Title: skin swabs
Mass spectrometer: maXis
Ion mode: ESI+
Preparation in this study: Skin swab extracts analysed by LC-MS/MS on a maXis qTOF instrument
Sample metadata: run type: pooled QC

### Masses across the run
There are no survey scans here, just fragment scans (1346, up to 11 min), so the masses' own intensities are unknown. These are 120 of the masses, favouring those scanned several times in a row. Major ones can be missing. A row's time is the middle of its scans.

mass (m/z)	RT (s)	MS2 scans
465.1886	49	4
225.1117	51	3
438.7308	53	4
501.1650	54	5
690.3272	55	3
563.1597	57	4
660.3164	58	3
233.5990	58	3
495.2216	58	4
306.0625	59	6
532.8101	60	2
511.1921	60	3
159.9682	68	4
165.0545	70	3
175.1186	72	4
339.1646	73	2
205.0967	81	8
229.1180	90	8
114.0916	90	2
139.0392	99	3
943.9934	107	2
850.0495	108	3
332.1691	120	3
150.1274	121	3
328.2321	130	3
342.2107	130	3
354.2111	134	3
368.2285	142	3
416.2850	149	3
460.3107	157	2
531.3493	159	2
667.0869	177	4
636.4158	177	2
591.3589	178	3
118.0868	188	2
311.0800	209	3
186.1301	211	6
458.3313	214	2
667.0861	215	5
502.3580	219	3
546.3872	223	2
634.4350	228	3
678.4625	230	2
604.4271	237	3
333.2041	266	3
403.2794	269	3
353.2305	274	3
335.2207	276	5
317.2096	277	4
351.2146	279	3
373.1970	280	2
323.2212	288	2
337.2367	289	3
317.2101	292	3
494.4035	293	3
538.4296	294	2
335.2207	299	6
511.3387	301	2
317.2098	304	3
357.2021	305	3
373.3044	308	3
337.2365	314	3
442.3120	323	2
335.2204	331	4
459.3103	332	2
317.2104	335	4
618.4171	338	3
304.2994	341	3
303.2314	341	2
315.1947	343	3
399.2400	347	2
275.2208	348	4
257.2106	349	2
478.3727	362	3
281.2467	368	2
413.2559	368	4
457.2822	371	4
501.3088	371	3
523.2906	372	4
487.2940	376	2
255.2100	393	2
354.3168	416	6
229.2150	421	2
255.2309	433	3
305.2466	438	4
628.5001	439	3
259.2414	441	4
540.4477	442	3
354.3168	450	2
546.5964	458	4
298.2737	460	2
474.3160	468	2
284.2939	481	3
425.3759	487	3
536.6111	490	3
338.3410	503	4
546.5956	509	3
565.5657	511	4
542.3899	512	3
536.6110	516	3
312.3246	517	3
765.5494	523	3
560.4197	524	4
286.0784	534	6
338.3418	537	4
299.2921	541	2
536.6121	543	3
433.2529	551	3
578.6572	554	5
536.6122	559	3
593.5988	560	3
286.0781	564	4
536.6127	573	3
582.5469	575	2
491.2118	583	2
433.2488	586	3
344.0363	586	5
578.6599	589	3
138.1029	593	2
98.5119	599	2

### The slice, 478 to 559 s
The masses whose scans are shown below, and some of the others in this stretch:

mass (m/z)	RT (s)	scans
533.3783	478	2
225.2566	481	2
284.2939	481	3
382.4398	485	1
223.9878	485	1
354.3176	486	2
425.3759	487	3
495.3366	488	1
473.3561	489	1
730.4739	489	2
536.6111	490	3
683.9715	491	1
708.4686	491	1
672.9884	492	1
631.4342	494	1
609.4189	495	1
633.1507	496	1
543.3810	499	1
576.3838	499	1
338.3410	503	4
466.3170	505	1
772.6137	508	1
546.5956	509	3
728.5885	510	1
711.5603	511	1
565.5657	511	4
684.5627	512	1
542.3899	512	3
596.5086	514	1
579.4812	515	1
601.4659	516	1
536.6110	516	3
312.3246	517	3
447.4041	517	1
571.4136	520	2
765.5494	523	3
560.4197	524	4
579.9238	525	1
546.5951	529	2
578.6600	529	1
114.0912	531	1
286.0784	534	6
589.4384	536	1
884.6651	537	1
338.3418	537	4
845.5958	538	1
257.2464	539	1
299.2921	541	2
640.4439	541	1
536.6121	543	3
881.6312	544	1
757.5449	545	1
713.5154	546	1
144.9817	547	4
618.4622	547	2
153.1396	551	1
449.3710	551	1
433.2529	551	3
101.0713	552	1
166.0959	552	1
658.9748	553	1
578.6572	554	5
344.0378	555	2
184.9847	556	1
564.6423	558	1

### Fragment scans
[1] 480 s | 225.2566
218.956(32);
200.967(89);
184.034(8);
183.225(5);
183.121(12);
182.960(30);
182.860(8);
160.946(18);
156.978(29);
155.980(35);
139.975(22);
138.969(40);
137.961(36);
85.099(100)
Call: Composition C16H33+; not identified further. A better scan would help confirm this. Some main peaks are unassigned, so the spectrum may be mixed.

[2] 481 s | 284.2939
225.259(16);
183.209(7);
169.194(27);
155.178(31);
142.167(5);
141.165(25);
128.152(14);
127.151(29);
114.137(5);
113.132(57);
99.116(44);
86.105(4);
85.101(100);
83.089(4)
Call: Composition C18H38NO+; not identified further.
Peaks: 225.259 C16H33+ (C2H5NO lost); 183.209 C13H27+; 169.194 C12H25+; 155.178 C11H23+; 141.165 C10H21+; 113.132 C8H17+; 99.116 C7H15+; 85.101 C6H13+

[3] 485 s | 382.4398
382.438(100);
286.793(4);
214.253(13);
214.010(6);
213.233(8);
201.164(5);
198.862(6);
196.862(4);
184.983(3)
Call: [M]+ of C26H56N; a weak lead is Didodecyl-dimethylammonium, CCCCCCCCCCCC[N+](C)(C)CCCCCCCCCCCC or something close to it.

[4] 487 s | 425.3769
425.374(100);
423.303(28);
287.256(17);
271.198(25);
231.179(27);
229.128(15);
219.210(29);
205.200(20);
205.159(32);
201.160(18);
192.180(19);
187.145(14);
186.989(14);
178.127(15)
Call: Composition C30H49O+; not identified further. A better scan would help confirm this. Some main peaks are unassigned, so the spectrum may be mixed.

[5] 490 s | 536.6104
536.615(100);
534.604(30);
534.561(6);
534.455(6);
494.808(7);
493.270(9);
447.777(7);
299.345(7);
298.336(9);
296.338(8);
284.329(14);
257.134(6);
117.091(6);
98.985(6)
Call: Tentative composition C37H78N+. A better scan would help confirm this.

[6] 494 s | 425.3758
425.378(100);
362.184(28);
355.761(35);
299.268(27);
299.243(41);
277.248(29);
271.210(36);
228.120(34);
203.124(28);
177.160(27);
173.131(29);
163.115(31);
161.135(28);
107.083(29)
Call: Tentative composition C30H49O+. A better scan would help confirm this. Some main peaks are unassigned, so the spectrum may be mixed.

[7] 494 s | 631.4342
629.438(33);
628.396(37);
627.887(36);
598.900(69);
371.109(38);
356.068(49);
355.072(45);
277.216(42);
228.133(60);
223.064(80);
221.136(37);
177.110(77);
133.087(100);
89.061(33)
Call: Small ions: 89.061 C4H9O2+.

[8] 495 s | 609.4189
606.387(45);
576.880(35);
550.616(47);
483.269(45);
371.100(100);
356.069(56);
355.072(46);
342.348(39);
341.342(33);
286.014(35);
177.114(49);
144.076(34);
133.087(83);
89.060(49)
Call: Small ions: 89.060 C4H9O2+.

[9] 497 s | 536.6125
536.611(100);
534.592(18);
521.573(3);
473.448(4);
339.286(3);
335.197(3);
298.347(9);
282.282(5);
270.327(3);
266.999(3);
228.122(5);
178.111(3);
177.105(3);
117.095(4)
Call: Tentative composition C37H78N+.

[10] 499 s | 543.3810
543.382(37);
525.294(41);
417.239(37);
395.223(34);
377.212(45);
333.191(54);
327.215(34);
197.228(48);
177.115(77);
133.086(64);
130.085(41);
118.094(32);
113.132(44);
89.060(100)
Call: Small ions: 113.132 C8H17+, 89.060 C4H9O2+.

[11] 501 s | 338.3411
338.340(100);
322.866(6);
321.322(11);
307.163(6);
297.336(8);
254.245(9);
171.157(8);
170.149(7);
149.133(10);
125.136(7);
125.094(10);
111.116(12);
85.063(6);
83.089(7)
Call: Tentative composition C22H44NO+.

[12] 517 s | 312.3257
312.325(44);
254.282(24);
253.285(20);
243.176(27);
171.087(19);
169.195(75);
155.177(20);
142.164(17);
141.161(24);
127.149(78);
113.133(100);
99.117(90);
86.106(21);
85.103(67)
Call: Composition C20H42NO+; not identified further.
Peaks: 312.325 C20H42NO+ (precursor); 254.282 C17H36N+ (C3H6O lost); 169.195 C12H25+; 127.149 C9H19+; 113.133 C8H17+; 99.117 C7H15+; 85.103 C6H13+

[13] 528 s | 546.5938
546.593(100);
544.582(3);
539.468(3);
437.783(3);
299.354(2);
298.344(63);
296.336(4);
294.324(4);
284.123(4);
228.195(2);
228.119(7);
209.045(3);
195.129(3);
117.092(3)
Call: Ranked ion formulas (unconfirmed): C38H76N+ 0.14.

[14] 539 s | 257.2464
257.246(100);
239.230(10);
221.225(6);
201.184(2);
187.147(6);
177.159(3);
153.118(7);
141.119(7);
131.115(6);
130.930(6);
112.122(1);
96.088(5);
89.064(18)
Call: Tentative composition C16H33O2+. A better scan would help confirm this.

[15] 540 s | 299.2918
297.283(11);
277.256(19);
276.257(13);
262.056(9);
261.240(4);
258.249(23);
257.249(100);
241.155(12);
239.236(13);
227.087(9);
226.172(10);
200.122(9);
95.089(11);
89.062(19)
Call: Tentative composition C19H39O2+.

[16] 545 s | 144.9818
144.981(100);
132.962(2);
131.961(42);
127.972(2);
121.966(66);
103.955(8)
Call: Reads as inorganic or metal-containing ion.

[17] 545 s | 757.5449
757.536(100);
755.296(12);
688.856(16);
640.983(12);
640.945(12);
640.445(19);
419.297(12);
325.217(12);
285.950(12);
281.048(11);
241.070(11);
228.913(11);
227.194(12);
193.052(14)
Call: Tentative composition C40H78NaO11+. This ion alone may not settle the call.

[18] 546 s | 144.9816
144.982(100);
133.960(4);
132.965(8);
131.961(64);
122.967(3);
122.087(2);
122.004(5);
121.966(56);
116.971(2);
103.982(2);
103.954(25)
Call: Reads as inorganic or metal-containing ion.

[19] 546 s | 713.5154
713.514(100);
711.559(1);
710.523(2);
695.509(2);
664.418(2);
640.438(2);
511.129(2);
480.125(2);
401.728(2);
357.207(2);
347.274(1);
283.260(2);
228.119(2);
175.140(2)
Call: Composition C38H74NaO10+; not identified further. This ion alone may not settle the call.

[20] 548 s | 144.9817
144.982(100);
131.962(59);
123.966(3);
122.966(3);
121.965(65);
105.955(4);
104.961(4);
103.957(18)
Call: Reads as inorganic or metal-containing ion.

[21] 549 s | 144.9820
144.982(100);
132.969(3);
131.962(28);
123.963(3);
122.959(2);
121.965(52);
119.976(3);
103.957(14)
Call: Reads as inorganic or metal-containing ion.

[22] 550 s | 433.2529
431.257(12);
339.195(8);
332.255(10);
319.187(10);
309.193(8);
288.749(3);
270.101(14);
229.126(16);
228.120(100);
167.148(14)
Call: Likely Dexpanthenol, CC(C)(CO)C(O)C(=O)NCCCO (C9H19NO4, [2M+Na]+). This ion alone may not settle the call.

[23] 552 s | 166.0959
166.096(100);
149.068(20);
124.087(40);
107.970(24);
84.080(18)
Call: C8H12N3O+; most likely C8H11N3O as [M+H]+. No structure assigned. A better scan would help confirm this.
Peaks: 166.096 C8H12N3O+ (precursor); 124.087 C6H10N3+ (C2H2O lost); 84.080 C5H10N+ (C3H2N2O lost)

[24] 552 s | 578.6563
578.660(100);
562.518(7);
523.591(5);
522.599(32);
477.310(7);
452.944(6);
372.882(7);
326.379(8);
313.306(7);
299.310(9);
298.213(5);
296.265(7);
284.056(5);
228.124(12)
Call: Tentative composition C40H84N+. A better scan would help confirm this.

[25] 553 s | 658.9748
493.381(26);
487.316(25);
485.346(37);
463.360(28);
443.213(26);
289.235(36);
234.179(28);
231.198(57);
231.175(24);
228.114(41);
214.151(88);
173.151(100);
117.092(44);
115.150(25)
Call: Small ions: 115.150 C8H19+.

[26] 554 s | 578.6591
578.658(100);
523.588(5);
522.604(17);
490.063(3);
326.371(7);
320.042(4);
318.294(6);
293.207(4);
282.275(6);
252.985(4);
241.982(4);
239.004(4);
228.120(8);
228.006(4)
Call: Tentative composition C40H84N+. A better scan would help confirm this.

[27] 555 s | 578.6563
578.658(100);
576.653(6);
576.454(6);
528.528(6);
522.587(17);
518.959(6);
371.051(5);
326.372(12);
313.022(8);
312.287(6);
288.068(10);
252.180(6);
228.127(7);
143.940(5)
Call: Tentative composition C40H84N+. A better scan would help confirm this.

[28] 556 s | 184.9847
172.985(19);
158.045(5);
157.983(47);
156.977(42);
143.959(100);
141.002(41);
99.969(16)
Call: Reads as inorganic or metal-containing ion. A better scan would help confirm this.

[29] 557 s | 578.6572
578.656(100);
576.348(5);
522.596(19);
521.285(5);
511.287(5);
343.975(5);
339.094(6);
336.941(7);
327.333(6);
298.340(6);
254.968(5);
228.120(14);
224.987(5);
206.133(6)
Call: Tentative composition C40H84N+. A better scan would help confirm this.

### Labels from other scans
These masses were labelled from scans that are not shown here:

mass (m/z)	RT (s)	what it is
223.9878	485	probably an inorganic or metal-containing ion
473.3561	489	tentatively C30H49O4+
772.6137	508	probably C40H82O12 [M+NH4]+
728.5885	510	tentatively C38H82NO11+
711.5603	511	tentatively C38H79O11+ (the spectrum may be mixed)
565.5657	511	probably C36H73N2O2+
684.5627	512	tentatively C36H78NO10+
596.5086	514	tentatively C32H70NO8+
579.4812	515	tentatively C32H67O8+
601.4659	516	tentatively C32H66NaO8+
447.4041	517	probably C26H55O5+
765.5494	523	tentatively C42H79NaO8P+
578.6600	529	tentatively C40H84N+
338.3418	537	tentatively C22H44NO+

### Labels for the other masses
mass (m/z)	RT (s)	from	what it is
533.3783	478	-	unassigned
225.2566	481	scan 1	probably C16H33+ (the spectrum may be mixed)
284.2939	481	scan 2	C18H38NO+
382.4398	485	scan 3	tentatively Didodecyl-dimethylammonium or an isomer, C26H56N [M]+, usually a lab contaminant
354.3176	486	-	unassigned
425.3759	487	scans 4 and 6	probably C30H49O+ (the spectrum may be mixed)
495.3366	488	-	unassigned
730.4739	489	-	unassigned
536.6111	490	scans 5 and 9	tentatively C37H78N+
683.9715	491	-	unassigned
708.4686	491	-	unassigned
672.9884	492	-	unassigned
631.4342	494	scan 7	unassigned
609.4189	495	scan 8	unassigned
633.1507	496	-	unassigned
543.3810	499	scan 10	unassigned
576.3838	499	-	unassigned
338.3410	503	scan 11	tentatively C22H44NO+
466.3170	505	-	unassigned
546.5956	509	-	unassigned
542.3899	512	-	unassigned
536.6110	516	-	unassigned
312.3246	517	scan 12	C20H42NO+
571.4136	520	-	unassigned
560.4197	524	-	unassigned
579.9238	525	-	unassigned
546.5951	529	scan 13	unassigned
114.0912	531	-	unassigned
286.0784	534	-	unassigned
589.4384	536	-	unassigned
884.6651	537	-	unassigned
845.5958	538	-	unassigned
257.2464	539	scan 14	tentatively C16H33O2+
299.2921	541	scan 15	tentatively C19H39O2+
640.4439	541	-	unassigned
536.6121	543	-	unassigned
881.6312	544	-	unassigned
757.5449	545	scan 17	tentatively C40H78NaO11+
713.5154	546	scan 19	probably C38H74NaO10+
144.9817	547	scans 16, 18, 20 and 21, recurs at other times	probably an inorganic or metal-containing ion (perhaps background, or a peak's tail)
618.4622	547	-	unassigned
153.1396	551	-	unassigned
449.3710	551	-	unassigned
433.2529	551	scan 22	likely Dexpanthenol, C9H19NO4 [2M+Na]+
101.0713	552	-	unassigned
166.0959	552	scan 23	probably C8H11N3O [M+H]+
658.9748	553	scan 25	unassigned
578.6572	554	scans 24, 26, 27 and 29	tentatively C40H84N+
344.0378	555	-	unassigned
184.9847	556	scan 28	probably an inorganic or metal-containing ion
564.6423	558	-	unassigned